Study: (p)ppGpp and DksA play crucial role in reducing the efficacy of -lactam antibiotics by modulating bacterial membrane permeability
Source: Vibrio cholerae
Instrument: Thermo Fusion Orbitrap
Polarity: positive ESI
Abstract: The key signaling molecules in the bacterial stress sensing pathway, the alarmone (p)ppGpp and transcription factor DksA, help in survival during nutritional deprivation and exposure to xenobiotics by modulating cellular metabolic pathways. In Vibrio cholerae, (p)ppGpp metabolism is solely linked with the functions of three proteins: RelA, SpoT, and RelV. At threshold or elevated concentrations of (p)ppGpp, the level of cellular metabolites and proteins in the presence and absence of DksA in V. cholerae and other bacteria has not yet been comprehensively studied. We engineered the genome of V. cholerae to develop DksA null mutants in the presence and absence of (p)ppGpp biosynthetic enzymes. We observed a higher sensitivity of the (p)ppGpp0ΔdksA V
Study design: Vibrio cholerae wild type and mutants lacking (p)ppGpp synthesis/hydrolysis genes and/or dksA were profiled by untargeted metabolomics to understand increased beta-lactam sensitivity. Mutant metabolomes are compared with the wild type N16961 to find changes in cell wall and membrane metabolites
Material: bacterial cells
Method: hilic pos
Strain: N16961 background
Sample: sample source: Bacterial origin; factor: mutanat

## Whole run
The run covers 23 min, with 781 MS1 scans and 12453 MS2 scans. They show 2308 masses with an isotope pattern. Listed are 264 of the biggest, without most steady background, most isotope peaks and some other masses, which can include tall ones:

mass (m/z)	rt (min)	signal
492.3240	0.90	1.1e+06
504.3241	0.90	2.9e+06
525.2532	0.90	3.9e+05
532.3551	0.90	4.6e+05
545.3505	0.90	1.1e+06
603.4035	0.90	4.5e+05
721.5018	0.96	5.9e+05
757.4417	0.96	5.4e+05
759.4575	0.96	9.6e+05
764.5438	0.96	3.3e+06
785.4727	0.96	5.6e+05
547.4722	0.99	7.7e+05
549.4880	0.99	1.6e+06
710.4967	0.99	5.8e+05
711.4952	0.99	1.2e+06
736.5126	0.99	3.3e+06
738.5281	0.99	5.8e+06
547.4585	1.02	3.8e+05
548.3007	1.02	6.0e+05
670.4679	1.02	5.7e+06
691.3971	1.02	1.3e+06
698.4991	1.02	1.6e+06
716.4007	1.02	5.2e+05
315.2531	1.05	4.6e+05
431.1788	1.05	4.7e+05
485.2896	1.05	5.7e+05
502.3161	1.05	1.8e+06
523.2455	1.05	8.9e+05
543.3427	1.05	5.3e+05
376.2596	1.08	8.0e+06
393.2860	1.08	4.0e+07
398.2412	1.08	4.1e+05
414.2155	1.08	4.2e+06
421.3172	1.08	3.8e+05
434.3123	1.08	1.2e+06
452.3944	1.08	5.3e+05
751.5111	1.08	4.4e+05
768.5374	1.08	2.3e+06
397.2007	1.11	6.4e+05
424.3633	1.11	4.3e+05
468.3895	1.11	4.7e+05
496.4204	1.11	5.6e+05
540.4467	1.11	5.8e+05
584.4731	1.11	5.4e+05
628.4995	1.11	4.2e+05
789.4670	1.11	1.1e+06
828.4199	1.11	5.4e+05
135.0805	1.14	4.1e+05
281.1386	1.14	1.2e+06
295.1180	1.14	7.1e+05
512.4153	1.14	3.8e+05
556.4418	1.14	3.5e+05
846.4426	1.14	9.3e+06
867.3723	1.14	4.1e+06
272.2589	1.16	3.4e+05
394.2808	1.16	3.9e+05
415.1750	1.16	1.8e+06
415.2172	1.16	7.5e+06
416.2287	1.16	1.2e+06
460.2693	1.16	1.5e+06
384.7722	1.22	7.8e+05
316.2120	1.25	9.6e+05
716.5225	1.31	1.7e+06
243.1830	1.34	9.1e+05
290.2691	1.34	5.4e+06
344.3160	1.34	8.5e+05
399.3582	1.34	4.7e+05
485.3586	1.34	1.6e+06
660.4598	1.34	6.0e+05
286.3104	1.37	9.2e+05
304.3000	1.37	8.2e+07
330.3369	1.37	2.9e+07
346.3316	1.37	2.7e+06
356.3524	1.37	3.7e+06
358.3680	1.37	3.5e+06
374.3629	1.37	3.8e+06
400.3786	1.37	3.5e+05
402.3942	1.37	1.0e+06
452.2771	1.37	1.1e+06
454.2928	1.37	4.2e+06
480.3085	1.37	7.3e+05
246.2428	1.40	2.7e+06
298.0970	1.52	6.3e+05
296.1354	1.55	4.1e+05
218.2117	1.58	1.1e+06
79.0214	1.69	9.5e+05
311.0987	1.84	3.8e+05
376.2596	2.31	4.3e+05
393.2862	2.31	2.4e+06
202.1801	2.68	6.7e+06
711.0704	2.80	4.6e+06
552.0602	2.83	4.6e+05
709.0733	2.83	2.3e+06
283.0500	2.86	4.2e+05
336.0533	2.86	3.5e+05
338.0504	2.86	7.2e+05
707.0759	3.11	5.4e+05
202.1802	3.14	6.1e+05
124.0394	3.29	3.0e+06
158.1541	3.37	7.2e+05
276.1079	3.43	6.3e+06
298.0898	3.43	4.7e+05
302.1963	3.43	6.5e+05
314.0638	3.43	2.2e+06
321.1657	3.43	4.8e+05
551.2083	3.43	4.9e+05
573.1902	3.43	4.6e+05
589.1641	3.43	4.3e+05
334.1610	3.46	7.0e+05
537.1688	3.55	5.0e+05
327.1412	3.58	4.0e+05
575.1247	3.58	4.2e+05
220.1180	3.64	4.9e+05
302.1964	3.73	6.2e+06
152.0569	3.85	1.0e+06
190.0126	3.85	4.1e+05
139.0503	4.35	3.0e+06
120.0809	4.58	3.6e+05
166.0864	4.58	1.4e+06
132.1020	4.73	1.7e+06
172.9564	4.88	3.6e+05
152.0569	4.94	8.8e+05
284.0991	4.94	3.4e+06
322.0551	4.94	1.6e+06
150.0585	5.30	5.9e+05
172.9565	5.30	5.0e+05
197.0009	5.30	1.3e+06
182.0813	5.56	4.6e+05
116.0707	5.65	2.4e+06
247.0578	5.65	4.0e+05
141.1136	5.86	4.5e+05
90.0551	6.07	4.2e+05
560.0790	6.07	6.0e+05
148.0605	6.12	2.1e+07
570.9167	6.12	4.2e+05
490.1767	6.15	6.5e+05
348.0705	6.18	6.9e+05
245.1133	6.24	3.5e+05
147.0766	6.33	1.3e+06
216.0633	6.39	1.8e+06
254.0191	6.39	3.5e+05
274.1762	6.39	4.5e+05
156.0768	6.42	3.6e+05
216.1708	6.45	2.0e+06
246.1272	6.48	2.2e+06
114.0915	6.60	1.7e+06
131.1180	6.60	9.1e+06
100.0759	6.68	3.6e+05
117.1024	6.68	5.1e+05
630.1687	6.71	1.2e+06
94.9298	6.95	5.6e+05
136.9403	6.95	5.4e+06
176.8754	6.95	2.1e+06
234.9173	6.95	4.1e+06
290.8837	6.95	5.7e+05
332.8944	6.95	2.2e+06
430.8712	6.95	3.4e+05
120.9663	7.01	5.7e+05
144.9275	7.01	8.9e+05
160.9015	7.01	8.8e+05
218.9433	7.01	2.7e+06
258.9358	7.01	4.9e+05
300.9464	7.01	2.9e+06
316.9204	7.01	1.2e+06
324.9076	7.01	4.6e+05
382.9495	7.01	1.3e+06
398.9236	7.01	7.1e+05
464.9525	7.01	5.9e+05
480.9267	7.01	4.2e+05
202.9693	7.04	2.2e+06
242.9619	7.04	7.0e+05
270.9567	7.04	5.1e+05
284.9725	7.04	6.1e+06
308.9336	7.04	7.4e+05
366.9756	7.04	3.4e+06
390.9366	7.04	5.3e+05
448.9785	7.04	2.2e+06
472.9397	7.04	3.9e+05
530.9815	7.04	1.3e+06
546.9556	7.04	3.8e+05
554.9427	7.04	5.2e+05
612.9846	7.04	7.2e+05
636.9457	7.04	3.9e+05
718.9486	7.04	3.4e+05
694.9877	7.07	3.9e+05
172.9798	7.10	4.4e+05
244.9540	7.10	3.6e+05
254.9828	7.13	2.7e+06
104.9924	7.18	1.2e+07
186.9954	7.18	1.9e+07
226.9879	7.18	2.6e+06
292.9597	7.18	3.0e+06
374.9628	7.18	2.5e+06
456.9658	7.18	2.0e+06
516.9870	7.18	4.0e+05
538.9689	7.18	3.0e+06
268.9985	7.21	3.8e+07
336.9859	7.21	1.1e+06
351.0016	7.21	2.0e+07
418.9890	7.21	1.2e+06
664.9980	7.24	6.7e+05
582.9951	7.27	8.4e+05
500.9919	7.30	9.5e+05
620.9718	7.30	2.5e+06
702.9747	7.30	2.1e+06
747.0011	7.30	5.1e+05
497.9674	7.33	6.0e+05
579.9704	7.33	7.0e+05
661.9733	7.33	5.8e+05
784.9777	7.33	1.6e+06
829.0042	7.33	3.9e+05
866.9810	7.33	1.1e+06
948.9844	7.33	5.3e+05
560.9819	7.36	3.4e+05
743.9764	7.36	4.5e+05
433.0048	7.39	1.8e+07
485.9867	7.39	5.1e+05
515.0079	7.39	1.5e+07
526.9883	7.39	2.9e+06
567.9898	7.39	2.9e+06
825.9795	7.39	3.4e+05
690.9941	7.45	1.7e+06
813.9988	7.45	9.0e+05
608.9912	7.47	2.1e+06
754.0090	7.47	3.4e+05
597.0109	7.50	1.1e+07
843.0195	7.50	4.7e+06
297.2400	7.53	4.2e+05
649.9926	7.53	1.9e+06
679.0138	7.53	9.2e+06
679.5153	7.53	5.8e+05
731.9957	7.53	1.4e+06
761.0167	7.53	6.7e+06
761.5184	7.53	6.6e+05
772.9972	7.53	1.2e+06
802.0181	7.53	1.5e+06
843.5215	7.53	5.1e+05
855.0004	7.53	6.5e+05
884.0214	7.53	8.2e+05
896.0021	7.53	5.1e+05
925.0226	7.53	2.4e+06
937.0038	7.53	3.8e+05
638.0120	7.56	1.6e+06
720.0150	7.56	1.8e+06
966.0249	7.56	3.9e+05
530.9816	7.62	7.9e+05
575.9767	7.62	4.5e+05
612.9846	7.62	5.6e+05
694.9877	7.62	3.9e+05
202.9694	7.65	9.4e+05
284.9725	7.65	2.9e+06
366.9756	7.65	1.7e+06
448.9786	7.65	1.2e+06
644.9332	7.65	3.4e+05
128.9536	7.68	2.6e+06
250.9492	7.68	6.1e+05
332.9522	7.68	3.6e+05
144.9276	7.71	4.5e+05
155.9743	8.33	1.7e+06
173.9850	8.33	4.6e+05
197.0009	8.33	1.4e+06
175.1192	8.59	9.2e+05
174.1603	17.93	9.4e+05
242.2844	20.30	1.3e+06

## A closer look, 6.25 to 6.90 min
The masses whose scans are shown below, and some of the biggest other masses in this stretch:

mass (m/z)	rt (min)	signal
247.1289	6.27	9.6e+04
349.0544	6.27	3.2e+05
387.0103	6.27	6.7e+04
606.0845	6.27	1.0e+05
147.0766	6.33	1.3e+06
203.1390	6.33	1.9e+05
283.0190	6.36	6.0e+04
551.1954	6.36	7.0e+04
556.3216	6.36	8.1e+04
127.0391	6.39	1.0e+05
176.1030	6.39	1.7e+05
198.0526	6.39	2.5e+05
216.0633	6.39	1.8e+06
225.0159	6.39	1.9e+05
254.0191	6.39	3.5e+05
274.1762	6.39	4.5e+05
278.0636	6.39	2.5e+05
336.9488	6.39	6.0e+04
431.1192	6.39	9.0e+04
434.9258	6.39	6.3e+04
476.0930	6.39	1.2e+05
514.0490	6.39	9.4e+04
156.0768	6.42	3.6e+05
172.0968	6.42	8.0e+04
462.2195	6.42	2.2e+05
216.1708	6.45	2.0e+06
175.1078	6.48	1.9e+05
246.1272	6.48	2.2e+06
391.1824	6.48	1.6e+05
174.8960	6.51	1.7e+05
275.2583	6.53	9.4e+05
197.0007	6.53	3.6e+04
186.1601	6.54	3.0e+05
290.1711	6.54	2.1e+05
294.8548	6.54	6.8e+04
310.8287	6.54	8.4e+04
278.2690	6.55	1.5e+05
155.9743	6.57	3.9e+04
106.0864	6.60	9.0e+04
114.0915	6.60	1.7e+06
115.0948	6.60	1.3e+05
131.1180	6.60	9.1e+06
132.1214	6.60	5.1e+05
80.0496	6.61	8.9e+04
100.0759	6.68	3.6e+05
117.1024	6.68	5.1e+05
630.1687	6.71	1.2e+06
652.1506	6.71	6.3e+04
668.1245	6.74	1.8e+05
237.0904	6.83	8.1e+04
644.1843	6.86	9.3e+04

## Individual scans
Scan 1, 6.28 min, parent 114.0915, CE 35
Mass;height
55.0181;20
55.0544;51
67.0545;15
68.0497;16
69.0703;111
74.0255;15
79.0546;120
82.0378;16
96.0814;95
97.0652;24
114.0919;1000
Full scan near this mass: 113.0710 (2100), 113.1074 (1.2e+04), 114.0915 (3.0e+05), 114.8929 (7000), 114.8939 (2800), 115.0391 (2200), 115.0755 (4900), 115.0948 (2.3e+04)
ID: Ion formula C6H12NO+; adduct and structure open. (p = 1.00).
Fragment ions:
m/z 55.0181 C3H3O+ (loss of C3H9N)
m/z 55.0544 C4H7+ (loss of C2H5NO)
m/z 67.0545 C5H7+ (loss of CH5NO)
m/z 68.0497 C4H6N+ (loss of C2H6O)
m/z 69.0703 C5H9+ (loss of CH3NO)
m/z 79.0546 C6H7+ (loss of H2O + NH3)
m/z 96.0814 C6H10N+ (loss of H2O)
m/z 97.0652 C6H9O+ (loss of NH3)
m/z 114.0919 C6H12NO+ precursor

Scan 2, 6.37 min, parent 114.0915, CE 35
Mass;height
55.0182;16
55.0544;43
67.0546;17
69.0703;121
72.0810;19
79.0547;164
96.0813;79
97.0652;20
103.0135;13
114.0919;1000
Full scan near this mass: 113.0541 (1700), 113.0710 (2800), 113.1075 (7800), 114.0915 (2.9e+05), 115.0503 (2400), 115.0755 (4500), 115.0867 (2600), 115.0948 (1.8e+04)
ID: Ion formula C6H12NO+; adduct and structure open. (p = 1.00).
Fragment ions:
m/z 55.0182 C3H3O+ (loss of C3H9N)
m/z 55.0544 C4H7+ (loss of C2H5NO)
m/z 67.0546 C5H7+ (loss of CH5NO)
m/z 69.0703 C5H9+ (loss of CH3NO)
m/z 72.0810 C4H10N+ (loss of C2H2O)
m/z 79.0547 C6H7+ (loss of H2O + NH3)
m/z 96.0813 C6H10N+ (loss of H2O)
m/z 97.0652 C6H9O+ (loss of NH3)
m/z 114.0919 C6H12NO+ precursor

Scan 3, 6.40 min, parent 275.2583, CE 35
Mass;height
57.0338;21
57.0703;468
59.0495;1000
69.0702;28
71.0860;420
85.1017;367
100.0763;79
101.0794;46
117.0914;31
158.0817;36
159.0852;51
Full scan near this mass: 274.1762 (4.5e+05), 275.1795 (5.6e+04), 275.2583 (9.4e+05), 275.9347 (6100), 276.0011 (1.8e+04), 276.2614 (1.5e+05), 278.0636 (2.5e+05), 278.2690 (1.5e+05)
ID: Likely formula C16H34O3 ([M+H]+, ion C16H35O3+). (p = 0.98).
Fragment ions:
m/z 57.0703 C4H9+
m/z 59.0495 C3H7O+
m/z 71.0860 C5H11+
m/z 85.1017 C6H13+
Chance of each structure for C16H34O3 [M+H]+:
1-(1-decoxypropan-2-yloxy)propan-2-ol, CCCCCCCCCCOCC(C)OCC(C)O: 0.11
CC(C)CCCC(C)CCOCC(C)OCC(C)O (in silico): 0.08
not listed: 0.81

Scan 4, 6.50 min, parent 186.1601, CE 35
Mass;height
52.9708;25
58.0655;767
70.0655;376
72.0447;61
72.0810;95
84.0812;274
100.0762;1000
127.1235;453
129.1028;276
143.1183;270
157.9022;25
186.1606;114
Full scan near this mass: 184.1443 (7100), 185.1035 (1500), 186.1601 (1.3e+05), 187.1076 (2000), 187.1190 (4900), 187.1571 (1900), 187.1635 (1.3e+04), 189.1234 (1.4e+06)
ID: Likely formula C9H19N3O ([M+H]+, ion C9H20N3O+). (p = 0.77).
Fragment ions:
m/z 58.0655 C3H8N+
m/z 70.0655 C4H8N+
m/z 72.0447 C3H6NO+
m/z 72.0810 C4H10N+
m/z 84.0812 C5H10N+
m/z 100.0762 C5H10NO+ (loss of C4H10N2)
m/z 127.1235 C7H15N2+ (loss of C2H5NO)
m/z 129.1028 C6H13N2O+ (loss of C3H7N)
m/z 143.1183 C7H15N2O+ (loss of C2H5N)
m/z 186.1606 C9H20N3O+ precursor

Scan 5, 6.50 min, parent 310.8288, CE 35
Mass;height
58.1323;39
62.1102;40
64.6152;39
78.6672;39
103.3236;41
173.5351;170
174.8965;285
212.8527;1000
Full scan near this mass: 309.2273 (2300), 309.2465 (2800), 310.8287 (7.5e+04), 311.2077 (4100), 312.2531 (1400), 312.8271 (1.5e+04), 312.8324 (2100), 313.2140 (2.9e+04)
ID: Reads as inorganic or metal-containing ion. A better scan would help confirm this. (p = 0.78)

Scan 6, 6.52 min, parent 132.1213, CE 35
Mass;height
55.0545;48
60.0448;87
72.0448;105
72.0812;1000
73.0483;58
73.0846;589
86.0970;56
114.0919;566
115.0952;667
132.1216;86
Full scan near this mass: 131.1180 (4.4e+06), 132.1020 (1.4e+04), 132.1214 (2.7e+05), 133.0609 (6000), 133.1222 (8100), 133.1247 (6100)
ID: N-acetylputrescine, CC(=O)NCCCCN; C6H14N2O, [M+H]+. No standard was run. The selected precursor is its M+1 isotope peak. (p = 0.93)

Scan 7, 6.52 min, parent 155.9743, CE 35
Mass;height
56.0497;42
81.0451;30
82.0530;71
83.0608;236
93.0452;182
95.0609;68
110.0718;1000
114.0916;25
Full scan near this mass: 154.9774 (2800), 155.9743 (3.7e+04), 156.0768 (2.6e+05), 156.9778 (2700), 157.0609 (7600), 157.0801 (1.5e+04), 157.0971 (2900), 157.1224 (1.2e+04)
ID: Not annotated. The spectrum may be mixed.

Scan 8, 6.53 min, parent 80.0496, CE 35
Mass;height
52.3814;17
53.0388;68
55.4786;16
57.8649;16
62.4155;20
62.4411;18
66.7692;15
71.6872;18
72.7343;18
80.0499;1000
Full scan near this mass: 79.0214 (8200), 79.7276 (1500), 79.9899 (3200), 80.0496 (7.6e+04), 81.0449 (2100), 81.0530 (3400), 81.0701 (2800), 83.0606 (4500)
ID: Ion formula C5H6N+; adduct and structure open. A better scan would help confirm this.

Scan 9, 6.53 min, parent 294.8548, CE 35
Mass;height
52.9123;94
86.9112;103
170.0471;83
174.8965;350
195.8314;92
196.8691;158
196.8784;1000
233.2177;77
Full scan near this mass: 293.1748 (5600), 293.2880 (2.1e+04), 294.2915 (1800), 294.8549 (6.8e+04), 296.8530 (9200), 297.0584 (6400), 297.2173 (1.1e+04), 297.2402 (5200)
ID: Reads as inorganic or metal-containing ion. A better scan would help confirm this. (p = 0.78)

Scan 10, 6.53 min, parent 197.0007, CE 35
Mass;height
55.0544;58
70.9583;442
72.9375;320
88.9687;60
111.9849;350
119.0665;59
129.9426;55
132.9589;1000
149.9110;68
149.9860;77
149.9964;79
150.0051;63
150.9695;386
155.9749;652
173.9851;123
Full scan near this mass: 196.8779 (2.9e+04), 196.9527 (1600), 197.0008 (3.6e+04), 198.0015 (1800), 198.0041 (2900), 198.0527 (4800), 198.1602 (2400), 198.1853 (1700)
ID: Reads as inorganic or metal-containing ion. (p = 0.80)

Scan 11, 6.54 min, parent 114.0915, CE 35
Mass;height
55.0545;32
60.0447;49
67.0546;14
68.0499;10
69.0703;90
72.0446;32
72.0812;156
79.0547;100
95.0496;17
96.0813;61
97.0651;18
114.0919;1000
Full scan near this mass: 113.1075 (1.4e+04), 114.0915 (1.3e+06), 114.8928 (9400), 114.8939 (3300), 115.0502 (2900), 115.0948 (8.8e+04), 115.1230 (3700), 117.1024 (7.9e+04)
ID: Ion formula C6H12NO+; adduct and structure open. (p = 1.00).
Fragment ions:
m/z 55.0545 C4H7+ (loss of C2H5NO)
m/z 60.0447 C2H6NO+ (loss of C4H6)
m/z 67.0546 C5H7+ (loss of CH5NO)
m/z 68.0499 C4H6N+ (loss of C2H6O)
m/z 69.0703 C5H9+ (loss of CH3NO)
m/z 72.0446 C3H6NO+ (loss of C3H6)
m/z 72.0812 C4H10N+ (loss of C2H2O)
m/z 79.0547 C6H7+ (loss of H2O + NH3)
m/z 96.0813 C6H10N+ (loss of H2O)
m/z 97.0651 C6H9O+ (loss of NH3)
m/z 114.0919 C6H12NO+ precursor

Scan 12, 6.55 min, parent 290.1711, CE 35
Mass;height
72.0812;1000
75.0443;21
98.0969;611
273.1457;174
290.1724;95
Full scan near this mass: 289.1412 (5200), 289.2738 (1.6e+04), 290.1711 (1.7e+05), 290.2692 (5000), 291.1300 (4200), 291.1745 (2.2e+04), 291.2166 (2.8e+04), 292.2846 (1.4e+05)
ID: Likely formula C12H23N3O5 ([M+H]+, ion C12H24N3O5+). (p = 0.70).
Fragment ions:
m/z 72.0812 C4H10N+
m/z 98.0969 C6H12N+
m/z 273.1457 C12H21N2O5+ (loss of NH3)
m/z 290.1724 C12H24N3O5+ precursor

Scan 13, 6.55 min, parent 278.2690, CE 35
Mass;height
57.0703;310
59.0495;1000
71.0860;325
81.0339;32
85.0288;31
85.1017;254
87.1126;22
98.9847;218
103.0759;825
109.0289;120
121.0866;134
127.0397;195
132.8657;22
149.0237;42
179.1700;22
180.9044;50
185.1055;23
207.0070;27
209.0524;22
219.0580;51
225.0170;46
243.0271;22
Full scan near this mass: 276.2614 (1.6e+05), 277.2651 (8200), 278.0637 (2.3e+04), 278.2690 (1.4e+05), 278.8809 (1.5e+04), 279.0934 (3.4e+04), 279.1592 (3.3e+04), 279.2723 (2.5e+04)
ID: Tentatively 1-[2-(2-methoxyethoxy)ethoxy]decane, CCCCCCCCCCOCCOCCOC or a related isomer (C15H32O3, [M+NH4]+). (p = 0.50).
Fragment ions:
m/z 57.0703 C4H9+
m/z 59.0495 C3H7O+
m/z 71.0860 C5H11+
m/z 85.1017 C6H13+
m/z 103.0759 C5H11O2+
m/z 121.0866 C5H13O3+

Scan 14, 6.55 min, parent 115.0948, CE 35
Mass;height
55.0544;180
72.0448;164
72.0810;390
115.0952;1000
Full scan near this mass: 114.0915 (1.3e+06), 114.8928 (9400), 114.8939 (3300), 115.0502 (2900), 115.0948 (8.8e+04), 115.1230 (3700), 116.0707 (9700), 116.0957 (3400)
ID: Likely formula C6H11NO ([M+H]+, ion C6H12NO+). The selected precursor is its M+1 isotope peak. (p = 0.80)

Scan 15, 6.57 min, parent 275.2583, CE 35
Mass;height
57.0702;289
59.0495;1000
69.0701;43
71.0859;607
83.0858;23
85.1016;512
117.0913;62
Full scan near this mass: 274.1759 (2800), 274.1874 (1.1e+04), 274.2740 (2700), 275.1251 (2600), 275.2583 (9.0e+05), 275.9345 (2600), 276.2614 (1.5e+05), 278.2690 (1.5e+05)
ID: Likely formula C16H34O3 ([M+H]+, ion C16H35O3+). (p = 0.99).
Fragment ions:
m/z 57.0702 C4H9+
m/z 59.0495 C3H7O+
m/z 69.0701 C5H9+
m/z 71.0859 C5H11+
m/z 85.1016 C6H13+
m/z 117.0913 C6H13O2+
Chance of each structure for C16H34O3 [M+H]+:
1-(1-decoxypropan-2-yloxy)propan-2-ol, CCCCCCCCCCOCC(C)OCC(C)O: 0.11
CC(C)CCCC(C)CCOCC(C)OCC(C)O (in silico): 0.08
not listed: 0.81

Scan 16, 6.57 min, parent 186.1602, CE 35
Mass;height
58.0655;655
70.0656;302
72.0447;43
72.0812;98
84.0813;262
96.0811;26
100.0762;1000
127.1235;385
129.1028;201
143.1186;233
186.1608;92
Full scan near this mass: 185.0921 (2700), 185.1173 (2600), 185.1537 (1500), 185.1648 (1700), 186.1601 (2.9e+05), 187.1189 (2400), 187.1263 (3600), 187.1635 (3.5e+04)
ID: Likely formula C9H19N3O ([M+H]+, ion C9H20N3O+). (p = 0.77).
Fragment ions:
m/z 58.0655 C3H8N+
m/z 70.0656 C4H8N+
m/z 72.0447 C3H6NO+
m/z 72.0812 C4H10N+
m/z 84.0813 C5H10N+
m/z 100.0762 C5H10NO+ (loss of C4H10N2)
m/z 127.1235 C7H15N2+ (loss of C2H5NO)
m/z 129.1028 C6H13N2O+ (loss of C3H7N)
m/z 143.1186 C7H15N2O+ (loss of C2H5N)
m/z 186.1608 C9H20N3O+ precursor

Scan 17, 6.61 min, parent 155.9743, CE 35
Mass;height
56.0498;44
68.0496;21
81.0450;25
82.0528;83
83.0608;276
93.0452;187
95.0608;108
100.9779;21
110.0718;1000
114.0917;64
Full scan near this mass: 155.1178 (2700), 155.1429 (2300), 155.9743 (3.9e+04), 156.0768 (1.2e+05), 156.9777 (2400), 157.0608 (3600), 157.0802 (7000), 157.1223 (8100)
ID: Not annotated. The spectrum may be mixed.

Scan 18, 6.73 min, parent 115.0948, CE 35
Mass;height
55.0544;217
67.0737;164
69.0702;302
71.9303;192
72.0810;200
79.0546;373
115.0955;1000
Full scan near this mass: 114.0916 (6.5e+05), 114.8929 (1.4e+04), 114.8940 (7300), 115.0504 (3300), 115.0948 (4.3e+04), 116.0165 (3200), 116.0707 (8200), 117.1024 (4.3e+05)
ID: Likely formula C6H11NO ([M+H]+, ion C6H12NO+). The selected precursor is its M+1 isotope peak. (p = 0.77)

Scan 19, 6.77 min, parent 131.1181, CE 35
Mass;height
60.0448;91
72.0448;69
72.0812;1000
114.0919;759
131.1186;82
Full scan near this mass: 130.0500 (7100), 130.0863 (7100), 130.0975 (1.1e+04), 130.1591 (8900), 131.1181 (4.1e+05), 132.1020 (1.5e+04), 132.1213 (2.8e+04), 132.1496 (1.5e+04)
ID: [M+H]+ of C6H14N2O, probably N-acetylputrescine, CC(=O)NCCCCN. (p = 0.83).
Fragment ions:
m/z 60.0448 C2H6NO+ (loss of C4H9N)
m/z 72.0448 C3H6NO+ (loss of C3H9N)
m/z 72.0812 C4H10N+ from *CCCCN
m/z 114.0919 C6H12NO+ (loss of NH3)
m/z 131.1186 C6H15N2O+ precursor
Chance of each structure for C6H14N2O [M+H]+:
N-acetylputrescine, CC(=O)NCCCCN: 0.83
not listed: 0.17

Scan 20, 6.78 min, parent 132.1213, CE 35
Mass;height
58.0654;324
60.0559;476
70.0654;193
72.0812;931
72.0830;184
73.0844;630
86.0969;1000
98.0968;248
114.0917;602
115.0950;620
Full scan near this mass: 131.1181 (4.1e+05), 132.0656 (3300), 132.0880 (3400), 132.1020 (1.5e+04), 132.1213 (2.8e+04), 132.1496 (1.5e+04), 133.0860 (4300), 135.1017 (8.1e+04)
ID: N-acetylputrescine, CC(=O)NCCCCN; C6H14N2O, [M+H]+. No standard was run. The selected precursor is its M+1 isotope peak. (p = 0.93) The spectrum may be mixed.

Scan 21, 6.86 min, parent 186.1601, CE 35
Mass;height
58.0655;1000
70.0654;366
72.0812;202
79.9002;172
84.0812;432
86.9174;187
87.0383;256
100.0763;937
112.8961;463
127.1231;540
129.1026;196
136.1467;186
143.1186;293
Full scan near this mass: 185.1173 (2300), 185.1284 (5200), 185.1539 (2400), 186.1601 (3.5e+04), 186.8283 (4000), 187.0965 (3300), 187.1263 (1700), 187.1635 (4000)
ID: Likely formula C9H19N3O ([M+H]+, ion C9H20N3O+). (p = 0.76).
Fragment ions:
m/z 58.0655 C3H8N+
m/z 70.0654 C4H8N+
m/z 72.0812 C4H10N+
m/z 84.0812 C5H10N+
m/z 100.0763 C5H10NO+ (loss of C4H10N2)
m/z 127.1231 C7H15N2+ (loss of C2H5NO)
m/z 129.1026 C6H13N2O+ (loss of C3H7N)
m/z 143.1186 C7H15N2O+ (loss of C2H5N)

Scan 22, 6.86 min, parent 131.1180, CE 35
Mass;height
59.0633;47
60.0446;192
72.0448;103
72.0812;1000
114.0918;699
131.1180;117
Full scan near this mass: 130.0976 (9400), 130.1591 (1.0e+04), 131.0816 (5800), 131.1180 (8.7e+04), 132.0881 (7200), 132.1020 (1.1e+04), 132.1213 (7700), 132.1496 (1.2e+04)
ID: [M+H]+ of C6H14N2O, probably N-acetylputrescine, CC(=O)NCCCCN. (p = 0.83). Likely class: Carboximidic acids and derivatives.
Fragment ions:
m/z 60.0446 C2H6NO+ (loss of C4H9N)
m/z 72.0448 C3H6NO+ (loss of C3H9N)
m/z 72.0812 C4H10N+ from *CCCCN
m/z 114.0918 C6H12NO+ (loss of NH3)
m/z 131.1180 C6H15N2O+ precursor
Chance of each structure for C6H14N2O [M+H]+:
N-acetylputrescine, CC(=O)NCCCCN: 0.83
not listed: 0.17

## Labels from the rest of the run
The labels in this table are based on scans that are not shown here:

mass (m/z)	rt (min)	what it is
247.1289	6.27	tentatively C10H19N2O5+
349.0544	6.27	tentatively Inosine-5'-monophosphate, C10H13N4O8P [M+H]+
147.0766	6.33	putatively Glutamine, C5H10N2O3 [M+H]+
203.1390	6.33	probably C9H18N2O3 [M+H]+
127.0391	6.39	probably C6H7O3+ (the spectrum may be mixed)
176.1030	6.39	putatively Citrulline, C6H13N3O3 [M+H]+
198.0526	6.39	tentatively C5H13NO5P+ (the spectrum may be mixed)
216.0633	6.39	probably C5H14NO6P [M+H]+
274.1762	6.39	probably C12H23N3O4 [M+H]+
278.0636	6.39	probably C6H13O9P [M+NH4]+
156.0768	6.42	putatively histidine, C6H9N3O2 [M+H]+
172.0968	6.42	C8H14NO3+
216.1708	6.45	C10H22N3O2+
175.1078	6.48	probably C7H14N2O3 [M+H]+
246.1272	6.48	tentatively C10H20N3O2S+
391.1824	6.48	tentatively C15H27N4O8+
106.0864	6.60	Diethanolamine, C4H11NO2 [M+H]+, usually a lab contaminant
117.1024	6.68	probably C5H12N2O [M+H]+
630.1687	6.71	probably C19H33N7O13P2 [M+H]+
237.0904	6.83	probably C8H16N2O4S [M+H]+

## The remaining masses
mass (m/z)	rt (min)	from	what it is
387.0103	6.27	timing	probably [M+K]+ of the molecule that gives 349.0544 (tentatively Inosine-5'-monophosphate)
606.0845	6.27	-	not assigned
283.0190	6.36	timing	probably [M+Na]+ of the molecule that gives 278.0636 (C6H13O9P)
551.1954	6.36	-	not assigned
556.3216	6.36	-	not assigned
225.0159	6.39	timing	probably [M+H-2H2O]+ of the molecule that gives 278.0636 (C6H13O9P)
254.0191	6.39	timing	probably [M+K]+ of the molecule that gives 216.0633 (C5H14NO6P)
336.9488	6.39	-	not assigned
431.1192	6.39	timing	probably [2M+H]+ of the molecule that gives 216.0633 (C5H14NO6P)
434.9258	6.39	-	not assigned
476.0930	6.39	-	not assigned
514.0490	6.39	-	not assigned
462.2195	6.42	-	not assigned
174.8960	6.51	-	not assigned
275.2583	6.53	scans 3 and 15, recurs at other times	probably C16H34O3 [M+H]+ (perhaps background, or a peak's tail)
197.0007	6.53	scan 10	probably an inorganic or metal-containing ion
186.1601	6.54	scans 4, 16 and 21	probably C9H19N3O [M+H]+
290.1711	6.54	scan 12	probably C12H23N3O5 [M+H]+
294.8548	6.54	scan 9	probably an inorganic or metal-containing ion
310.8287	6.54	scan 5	probably an inorganic or metal-containing ion
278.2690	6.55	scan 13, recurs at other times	tentatively 1-[2-(2-methoxyethoxy)ethoxy]decane or an isomer, C15H32O3 [M+NH4]+, usually a lab contaminant (perhaps background, or a peak's tail)
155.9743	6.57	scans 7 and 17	not assigned
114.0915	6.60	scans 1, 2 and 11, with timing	probably [M+H-NH3]+ of the molecule that gives 131.1180 (likely N-acetylputrescine)
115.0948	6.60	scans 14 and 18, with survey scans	probably an isotope peak of 114.0915
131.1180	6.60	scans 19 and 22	likely N-acetylputrescine, C6H14N2O [M+H]+
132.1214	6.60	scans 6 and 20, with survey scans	probably an isotope peak of 131.1180
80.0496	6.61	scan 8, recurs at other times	probably C5H6N+ (perhaps background, or a peak's tail)
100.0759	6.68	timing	probably [M+H-NH3]+ of the molecule that gives 117.1024 (C5H12N2O)
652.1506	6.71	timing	probably [M+Na]+ of the molecule that gives 630.1687 (C19H33N7O13P2)
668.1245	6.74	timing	probably [M+K]+ of the molecule that gives 630.1687 (C19H33N7O13P2)
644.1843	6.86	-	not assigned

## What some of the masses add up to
- At 6.27 min, 2 masses probably come from one molecule, tentatively Inosine-5'-monophosphate (C10H13N4O8P): 349.0544 [M+H]+ and 387.0103 [M+K]+.
- At 6.39 min, 3 masses probably come from one molecule, C5H14NO6P: 216.0633 [M+H]+, 254.0191 [M+K]+ and 431.1192 [2M+H]+.
- At 6.39 min, 3 masses probably come from one molecule, C6H13O9P: 278.0636 [M+NH4]+, 283.0190 [M+Na]+ and 225.0159 [M+H-2H2O]+.
- At 6.60 min, 2 masses probably come from one molecule, likely N-acetylputrescine (C6H14N2O): 131.1180 [M+H]+ and 114.0915 [M+H-NH3]+.
- At 6.68 min, 2 masses probably come from one molecule, C5H12N2O: 117.1024 [M+H]+ and 100.0759 [M+H-NH3]+.
- At 6.71 min, 3 masses probably come from one molecule, C19H33N7O13P2: 630.1687 [M+H]+, 652.1506 [M+Na]+ and 668.1245 [M+K]+.